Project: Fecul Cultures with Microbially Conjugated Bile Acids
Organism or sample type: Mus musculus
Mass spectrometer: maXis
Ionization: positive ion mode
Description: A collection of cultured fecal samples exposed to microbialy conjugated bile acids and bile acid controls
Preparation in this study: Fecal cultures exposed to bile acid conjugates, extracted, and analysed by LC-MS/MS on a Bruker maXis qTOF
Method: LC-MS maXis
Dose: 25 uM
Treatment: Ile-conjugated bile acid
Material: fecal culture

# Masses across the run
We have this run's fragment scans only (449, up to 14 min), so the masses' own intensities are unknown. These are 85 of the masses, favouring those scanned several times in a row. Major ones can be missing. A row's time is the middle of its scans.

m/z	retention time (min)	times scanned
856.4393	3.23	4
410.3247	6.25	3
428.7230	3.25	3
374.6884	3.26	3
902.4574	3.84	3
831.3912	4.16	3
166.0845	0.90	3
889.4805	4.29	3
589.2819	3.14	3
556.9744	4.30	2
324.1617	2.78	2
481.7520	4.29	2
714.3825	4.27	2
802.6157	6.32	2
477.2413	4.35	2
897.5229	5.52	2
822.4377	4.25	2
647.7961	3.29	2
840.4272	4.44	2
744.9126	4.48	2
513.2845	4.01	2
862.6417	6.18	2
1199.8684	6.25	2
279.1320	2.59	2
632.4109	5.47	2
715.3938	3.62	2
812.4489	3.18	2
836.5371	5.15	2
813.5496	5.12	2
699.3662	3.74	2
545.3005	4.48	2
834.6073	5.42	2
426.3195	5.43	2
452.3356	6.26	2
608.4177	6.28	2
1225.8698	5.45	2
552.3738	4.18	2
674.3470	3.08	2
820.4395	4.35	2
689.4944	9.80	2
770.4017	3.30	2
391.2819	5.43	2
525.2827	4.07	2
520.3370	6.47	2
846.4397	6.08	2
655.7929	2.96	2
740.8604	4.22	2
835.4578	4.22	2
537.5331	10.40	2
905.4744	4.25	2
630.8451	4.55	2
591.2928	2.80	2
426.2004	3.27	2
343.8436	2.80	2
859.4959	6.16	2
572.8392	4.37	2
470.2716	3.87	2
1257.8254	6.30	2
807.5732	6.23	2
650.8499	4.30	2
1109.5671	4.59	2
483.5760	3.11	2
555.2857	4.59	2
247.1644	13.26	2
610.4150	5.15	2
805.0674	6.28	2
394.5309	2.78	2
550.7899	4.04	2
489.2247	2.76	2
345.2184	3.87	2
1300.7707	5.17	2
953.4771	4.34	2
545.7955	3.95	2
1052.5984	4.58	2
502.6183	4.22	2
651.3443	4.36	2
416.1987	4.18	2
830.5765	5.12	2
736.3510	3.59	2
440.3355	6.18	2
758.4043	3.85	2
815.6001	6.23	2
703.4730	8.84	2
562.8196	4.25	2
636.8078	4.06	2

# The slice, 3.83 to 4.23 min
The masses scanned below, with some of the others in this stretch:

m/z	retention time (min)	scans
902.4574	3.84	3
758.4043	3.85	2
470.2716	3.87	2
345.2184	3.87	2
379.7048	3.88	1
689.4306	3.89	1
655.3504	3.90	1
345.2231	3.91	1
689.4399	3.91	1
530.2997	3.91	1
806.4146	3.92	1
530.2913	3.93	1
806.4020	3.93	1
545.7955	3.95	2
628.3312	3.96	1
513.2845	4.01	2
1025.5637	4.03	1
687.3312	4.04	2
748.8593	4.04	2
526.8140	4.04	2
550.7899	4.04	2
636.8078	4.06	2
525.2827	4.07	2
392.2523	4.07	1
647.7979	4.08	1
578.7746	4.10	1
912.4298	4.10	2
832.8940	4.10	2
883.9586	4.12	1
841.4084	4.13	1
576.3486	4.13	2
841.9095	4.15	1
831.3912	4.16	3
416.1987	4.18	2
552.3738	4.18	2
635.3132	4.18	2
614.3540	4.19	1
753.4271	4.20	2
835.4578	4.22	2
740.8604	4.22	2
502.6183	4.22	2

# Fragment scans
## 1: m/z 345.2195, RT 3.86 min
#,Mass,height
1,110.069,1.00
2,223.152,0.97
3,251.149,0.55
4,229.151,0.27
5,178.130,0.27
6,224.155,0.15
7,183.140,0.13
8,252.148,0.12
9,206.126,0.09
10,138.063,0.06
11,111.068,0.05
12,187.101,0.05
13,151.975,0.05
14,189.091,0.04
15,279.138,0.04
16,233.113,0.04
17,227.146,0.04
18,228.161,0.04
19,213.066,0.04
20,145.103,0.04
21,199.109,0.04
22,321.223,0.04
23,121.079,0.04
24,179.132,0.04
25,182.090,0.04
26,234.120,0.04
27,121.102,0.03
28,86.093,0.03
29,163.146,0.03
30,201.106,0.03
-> Reads as magnesium adduct ion (MgC13H34N2O5Na+). (p = 0.51)

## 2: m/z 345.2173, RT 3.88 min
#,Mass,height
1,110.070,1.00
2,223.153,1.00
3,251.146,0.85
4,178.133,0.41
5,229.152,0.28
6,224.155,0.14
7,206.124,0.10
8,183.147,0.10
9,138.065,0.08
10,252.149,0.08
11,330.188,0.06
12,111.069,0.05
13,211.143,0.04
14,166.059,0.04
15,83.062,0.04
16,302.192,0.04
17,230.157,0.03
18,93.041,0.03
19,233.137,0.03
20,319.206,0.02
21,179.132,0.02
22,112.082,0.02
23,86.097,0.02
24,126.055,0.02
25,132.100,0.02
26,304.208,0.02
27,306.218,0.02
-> Reads as magnesium adduct ion (MgC13H34N2O5Na+). (p = 0.51)

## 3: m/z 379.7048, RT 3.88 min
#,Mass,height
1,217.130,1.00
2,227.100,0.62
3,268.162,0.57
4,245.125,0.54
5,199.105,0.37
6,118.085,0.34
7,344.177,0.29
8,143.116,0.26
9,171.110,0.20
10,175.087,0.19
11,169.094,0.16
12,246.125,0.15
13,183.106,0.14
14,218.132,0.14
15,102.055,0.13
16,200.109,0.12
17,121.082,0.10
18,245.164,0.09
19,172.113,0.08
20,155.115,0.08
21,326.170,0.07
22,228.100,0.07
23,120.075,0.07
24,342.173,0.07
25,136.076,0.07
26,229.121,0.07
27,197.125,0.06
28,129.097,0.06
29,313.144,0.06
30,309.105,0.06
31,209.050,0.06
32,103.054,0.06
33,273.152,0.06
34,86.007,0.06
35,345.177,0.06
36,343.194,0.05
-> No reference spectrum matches. Formula: undetermined. Small ions: 118.085 C5H12NO2+, 103.054 C8H7+, 102.055 C4H8NO2+.

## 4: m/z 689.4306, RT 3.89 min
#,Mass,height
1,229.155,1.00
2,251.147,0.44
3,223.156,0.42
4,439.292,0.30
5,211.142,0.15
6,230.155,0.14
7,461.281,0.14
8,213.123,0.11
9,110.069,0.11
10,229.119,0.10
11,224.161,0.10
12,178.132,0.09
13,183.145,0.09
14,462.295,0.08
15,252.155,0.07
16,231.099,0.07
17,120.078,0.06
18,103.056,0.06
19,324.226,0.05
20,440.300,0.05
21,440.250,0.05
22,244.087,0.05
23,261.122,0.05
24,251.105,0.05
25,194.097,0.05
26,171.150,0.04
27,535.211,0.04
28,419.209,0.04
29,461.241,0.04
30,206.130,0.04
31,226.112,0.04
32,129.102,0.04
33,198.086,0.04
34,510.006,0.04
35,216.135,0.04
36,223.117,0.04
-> C34H57N8O7+; most likely C34H56N8O7 as [M+H]+. No structure assigned. (p = 0.93).
Possible structures for C34H56N8O7 [M+H]+ (probability): CC(C)CC(NC(=O)C1CCCN1C(=O)C(CC(C)C)NC(=O)C1CCCN1C(=O)C(CC(C)C)NC(=O)C(N)Cc1cnc[nH]1)C(=O)O (0.28); not listed (0.72)

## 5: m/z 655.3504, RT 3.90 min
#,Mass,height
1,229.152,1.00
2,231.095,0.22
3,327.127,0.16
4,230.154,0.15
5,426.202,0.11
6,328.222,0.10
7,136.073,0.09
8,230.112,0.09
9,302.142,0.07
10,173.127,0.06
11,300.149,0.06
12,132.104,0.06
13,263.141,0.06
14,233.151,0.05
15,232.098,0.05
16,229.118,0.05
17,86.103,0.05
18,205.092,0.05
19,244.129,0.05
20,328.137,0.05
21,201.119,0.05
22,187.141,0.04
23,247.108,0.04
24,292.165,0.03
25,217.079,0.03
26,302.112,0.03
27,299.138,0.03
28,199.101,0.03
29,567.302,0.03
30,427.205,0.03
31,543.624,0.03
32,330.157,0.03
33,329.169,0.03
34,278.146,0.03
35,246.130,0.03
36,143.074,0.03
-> Tentative composition C34H48N5O8+. The selected precursor is its M+1 isotope peak. (p = 0.65)

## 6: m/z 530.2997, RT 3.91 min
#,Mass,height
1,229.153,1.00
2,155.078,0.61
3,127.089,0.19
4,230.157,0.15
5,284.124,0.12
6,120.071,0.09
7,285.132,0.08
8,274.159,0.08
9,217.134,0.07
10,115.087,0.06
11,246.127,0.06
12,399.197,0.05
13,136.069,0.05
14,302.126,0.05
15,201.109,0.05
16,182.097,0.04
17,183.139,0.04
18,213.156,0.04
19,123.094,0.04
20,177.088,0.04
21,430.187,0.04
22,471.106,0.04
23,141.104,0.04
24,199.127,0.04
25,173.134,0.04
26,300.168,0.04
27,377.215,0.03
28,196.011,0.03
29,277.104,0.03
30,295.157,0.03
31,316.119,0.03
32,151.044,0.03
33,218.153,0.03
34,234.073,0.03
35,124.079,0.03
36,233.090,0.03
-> [M+H]+ of C27H39N5O6; a weak lead is CCC(C)C(NC(=O)C1CCCN1C(=O)CNC(=O)C1CCCN1C(=O)C(N)Cc1ccccc1)C(=O)O or something close to it. (p = 0.52). Class: Polypeptides. This scan alone may not settle the call.
Possible structures for C27H39N5O6 [M+H]+ (probability): CCC(C)C(NC(=O)C1CCCN1C(=O)CNC(=O)C1CCCN1C(=O)C(N)Cc1ccccc1)C(=O)O (0.33); CC(C)CC(NC(=O)C1CCCN1C(=O)CNC(=O)C1CCCN1C(=O)C(N)Cc1ccccc1)C(=O)O (in silico) (0.07); CCC(C)C(NC(=O)C1CCCN1C(=O)C(Cc1ccccc1)NC(=O)C1CCCN1C(=O)CN)C(=O)O (0.03); not listed (0.57)

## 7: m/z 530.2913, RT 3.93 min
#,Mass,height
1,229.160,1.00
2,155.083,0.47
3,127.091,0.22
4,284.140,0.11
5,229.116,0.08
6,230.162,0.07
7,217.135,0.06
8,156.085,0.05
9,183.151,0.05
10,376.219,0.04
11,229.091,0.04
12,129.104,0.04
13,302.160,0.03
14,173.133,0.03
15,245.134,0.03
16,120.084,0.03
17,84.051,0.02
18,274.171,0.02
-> Ion formula C27H40N5O6+; adduct and structure open. This scan alone may not settle the call.

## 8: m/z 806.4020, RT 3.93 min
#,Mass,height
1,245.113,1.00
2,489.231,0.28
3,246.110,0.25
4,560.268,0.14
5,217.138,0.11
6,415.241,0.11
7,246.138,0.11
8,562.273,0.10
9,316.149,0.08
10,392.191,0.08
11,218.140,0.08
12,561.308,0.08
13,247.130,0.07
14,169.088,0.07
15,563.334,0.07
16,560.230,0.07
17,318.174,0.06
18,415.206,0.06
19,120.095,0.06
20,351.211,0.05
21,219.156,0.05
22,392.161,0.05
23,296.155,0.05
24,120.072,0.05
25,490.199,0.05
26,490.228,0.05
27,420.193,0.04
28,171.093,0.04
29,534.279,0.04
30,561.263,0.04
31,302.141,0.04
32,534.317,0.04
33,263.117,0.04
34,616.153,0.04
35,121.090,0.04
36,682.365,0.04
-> [M+H]+ of C41H55N7O10; a weak lead is CC(NC(=O)C(NC(=O)C(N)Cc1ccccc1)C(C)C)C(=O)N1CCCC1C(=O)NC(Cc1ccccc1)C(=O)N1CCCC1C(=O)NC(CCC(=O)O)C(=O)O or something close to it. (p = 0.55) Class: Carboxylic acids and derivatives. This scan alone may not settle the call.

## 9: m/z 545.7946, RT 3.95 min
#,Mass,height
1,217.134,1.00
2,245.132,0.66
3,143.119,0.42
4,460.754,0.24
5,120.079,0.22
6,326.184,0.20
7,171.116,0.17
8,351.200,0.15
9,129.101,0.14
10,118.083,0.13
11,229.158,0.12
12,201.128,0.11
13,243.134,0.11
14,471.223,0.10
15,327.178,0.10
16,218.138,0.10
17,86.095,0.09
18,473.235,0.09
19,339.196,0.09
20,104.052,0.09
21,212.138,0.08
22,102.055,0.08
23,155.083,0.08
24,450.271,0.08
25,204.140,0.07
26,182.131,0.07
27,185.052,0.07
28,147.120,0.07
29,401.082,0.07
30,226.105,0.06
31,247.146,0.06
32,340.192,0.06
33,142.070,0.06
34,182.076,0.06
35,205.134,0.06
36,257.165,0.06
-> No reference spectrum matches. Formula: undetermined. Small ions: 171.116 C13H15+, 102.055 C4H8NO2+, 86.095 C5H12N+.

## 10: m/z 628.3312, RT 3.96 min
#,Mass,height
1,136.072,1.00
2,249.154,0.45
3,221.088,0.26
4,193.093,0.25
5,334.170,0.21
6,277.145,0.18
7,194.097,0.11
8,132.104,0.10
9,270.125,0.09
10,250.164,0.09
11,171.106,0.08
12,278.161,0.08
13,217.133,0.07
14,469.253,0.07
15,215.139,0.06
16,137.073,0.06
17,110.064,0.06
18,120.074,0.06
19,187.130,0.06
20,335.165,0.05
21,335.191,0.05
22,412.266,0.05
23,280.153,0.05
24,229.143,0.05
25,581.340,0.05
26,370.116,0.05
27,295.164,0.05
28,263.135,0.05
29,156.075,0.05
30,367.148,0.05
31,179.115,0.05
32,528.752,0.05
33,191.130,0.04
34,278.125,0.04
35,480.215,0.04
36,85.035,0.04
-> [M+H]+ of C32H45N5O8; a weak lead is CC(C)CC(NC(=O)C(Cc1ccc(O)cc1)NC(=O)CNC(=O)C(CC(C)C)NC(=O)C(N)Cc1ccc(O)cc1)C(=O)O or something close to it. (p = 0.50).
Possible structures for C32H45N5O8 [M+H]+ (probability): CC(C)CC(NC(=O)C(Cc1ccc(O)cc1)NC(=O)CNC(=O)C(CC(C)C)NC(=O)C(N)Cc1ccc(O)cc1)C(=O)O (0.23); CCC(C)C(NC(=O)CNC(=O)C(Cc1ccc(O)cc1)NC(=O)C(CC(C)C)NC(=O)C(N)Cc1ccc(O)cc1)C(=O)O (in silico) (0.03); not listed (0.74)

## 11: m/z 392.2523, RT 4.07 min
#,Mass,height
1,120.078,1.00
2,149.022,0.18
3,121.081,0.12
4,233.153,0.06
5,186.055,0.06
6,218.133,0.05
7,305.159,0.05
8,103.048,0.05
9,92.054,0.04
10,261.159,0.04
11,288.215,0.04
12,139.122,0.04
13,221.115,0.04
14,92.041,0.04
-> C21H34N3O4+; most likely C21H33N3O4 as [M+H]+. No structure assigned. This scan alone may not settle the call. (p = 0.76).
Possible structures for C21H33N3O4 [M+H]+ (probability): Phe-Ile-Ile, CCC(C)C(NC(=O)C(NC(=O)C(N)Cc1ccccc1)C(C)CC)C(=O)O (0.13); Phe-Leu-Leu, CC(C)CC(NC(=O)C(CC(C)C)NC(=O)C(N)Cc1ccccc1)C(=O)O (0.07); Leu-Phe-Leu, CC(C)CC(N)C(=O)NC(Cc1ccccc1)C(=O)NC(CC(C)C)C(=O)O (0.07); Phe-Leu-Ile, CCC(C)C(NC(=O)C(CC(C)C)NC(=O)C(N)Cc1ccccc1)C(=O)O (0.05); Phe-Ile-Leu, CCC(C)C(NC(=O)C(N)Cc1ccccc1)C(=O)NC(CC(C)C)C(=O)O (0.04); not listed (0.64)

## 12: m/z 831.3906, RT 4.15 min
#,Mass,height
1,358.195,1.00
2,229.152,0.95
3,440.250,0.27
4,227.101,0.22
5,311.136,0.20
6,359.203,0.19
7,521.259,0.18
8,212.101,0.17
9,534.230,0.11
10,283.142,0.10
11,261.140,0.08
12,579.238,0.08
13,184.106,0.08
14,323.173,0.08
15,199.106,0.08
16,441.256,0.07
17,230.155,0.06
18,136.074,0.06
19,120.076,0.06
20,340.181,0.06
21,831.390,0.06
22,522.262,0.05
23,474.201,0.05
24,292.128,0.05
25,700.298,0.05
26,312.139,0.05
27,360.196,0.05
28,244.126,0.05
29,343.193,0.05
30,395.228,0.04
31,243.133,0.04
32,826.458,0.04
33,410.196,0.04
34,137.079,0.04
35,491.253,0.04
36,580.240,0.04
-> Tentative composition C43H55N6O11+. (p = 0.56)

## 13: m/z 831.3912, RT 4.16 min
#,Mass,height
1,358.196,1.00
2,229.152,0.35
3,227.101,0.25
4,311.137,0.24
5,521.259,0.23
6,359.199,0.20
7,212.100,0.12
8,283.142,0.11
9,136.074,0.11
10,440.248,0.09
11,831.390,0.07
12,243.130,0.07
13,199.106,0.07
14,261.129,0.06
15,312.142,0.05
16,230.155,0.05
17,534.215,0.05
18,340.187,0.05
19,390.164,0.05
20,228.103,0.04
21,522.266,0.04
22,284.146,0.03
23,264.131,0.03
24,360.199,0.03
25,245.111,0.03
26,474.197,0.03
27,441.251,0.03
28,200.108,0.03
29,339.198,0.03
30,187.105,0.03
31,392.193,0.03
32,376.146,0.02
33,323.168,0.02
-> Tentative composition C43H55N6O11+. (p = 0.56)

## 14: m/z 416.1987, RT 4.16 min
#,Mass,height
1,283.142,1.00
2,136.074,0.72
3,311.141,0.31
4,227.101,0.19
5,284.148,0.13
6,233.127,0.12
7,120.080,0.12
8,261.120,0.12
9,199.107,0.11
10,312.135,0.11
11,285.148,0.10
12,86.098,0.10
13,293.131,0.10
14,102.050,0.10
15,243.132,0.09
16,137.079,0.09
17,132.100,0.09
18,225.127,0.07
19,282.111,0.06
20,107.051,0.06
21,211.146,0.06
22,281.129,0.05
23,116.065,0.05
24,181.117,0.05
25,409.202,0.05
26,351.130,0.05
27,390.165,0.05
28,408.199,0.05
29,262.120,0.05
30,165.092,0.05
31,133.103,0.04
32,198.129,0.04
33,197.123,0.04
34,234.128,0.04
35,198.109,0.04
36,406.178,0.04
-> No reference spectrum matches. Tentative formulas, best first: C18H30N3O8+ 0.09. Small ions: 120.080 C8H10N+.

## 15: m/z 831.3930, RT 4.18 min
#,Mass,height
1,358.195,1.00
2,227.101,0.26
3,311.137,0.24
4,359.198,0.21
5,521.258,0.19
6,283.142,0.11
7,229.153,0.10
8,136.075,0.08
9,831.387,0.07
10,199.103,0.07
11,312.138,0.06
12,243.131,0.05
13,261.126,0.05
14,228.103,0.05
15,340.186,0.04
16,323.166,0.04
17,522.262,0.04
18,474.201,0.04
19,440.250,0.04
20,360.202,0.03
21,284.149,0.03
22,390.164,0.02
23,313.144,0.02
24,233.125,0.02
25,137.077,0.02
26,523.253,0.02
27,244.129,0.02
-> [M+H]+ of C43H54N6O11; a weak lead is CC(C)CC(NC(=O)C(CCC(=O)O)NC(=O)C1CCCN1C(=O)C(Cc1ccc(O)cc1)NC(=O)C(Cc1ccccc1)NC(=O)C(N)Cc1ccc(O)cc1)C(=O)O or something close to it. (p = 0.52). Class: Polypeptides.
Possible structures for C43H54N6O11 [M+H]+ (probability): CC(C)CC(NC(=O)C(CCC(=O)O)NC(=O)C1CCCN1C(=O)C(Cc1ccc(O)cc1)NC(=O)C(Cc1ccccc1)NC(=O)C(N)Cc1ccc(O)cc1)C(=O)O (0.38); not listed (0.62)

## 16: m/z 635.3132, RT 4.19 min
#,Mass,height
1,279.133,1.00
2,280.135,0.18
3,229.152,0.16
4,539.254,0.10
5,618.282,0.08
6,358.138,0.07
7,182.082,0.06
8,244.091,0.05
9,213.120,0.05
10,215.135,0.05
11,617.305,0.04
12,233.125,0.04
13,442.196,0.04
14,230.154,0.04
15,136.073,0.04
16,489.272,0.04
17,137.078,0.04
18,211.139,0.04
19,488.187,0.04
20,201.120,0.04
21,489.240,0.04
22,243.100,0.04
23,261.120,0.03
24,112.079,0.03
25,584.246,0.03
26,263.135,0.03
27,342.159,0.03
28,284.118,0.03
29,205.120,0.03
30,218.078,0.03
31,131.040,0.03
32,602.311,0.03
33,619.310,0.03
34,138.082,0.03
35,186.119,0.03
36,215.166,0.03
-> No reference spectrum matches. Tentative formulas, best first: C32H47N2O11+ 0.45.

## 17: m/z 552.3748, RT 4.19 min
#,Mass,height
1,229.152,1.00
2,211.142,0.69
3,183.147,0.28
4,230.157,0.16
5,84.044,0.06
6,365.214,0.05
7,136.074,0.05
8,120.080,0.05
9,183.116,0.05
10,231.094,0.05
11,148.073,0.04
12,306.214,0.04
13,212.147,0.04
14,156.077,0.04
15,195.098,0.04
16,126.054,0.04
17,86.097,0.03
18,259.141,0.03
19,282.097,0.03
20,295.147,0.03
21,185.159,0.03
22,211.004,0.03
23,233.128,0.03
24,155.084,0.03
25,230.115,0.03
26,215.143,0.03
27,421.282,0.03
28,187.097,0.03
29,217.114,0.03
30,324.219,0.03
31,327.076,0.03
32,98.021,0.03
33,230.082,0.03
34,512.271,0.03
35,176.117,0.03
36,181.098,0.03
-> C28H50N5O6+; most likely C28H49N5O6 as [M+H]+. No structure assigned. (p = 0.78).
Possible structures for C28H49N5O6 [M+H]+ (probability): CC(C)CC(N)C(=O)N1CCCC1C(=O)NC(CC(C)C)C(=O)N1CCCC1C(=O)NC(CC(C)C)C(=O)O (0.15); CCC(C)C(N)C(=O)N1CCCC1C(=O)NC(C(=O)N1CCCC1C(=O)NC(C(=O)O)C(C)CC)C(C)CC (in silico) (0.03); not listed (0.82)

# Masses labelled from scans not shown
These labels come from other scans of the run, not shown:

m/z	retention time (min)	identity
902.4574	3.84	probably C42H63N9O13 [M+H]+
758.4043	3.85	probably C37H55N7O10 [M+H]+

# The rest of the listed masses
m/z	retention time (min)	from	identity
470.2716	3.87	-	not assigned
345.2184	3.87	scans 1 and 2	probably a magnesium adduct ion
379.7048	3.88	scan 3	not assigned
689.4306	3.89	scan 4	probably C34H56N8O7 [M+H]+
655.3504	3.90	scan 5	perhaps an isotope peak of C34H48N5O8+
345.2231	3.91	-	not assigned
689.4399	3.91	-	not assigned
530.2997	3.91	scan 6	tentatively CCC(C)C(NC(=O)C1CCCN1C(=O)CNC(=O)C1CCCN1C(=O)C(N)Cc1ccccc1)C(=O)O or an isomer, C27H39N5O6 [M+H]+
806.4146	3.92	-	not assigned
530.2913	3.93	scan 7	probably C27H40N5O6+
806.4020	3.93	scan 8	tentatively CC(NC(=O)C(NC(=O)C(N)Cc1ccccc1)C(C)C)C(=O)N1CCCC1C(=O)NC(Cc1ccccc1)C(=O)N1CCCC1C(=O)NC(CCC(=O)O)C(=O)O or an isomer, C41H55N7O10 [M+H]+
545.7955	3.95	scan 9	not assigned
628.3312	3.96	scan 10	tentatively CC(C)CC(NC(=O)C(Cc1ccc(O)cc1)NC(=O)CNC(=O)C(CC(C)C)NC(=O)C(N)Cc1ccc(O)cc1)C(=O)O or an isomer, C32H45N5O8 [M+H]+
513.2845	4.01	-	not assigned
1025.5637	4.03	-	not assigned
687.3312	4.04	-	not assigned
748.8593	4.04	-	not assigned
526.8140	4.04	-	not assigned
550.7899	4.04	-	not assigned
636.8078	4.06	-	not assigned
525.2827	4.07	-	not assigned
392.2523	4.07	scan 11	probably C21H33N3O4 [M+H]+
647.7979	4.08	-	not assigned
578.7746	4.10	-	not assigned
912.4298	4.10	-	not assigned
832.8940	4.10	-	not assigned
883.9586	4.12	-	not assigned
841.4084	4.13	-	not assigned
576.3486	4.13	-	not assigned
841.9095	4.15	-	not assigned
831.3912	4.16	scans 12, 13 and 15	tentatively CC(C)CC(NC(=O)C(CCC(=O)O)NC(=O)C1CCCN1C(=O)C(Cc1ccc(O)cc1)NC(=O)C(Cc1ccccc1)NC(=O)C(N)Cc1ccc(O)cc1)C(=O)O or an isomer, C43H54N6O11 [M+H]+
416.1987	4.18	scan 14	not assigned
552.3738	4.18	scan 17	probably C28H49N5O6 [M+H]+
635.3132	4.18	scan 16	not assigned
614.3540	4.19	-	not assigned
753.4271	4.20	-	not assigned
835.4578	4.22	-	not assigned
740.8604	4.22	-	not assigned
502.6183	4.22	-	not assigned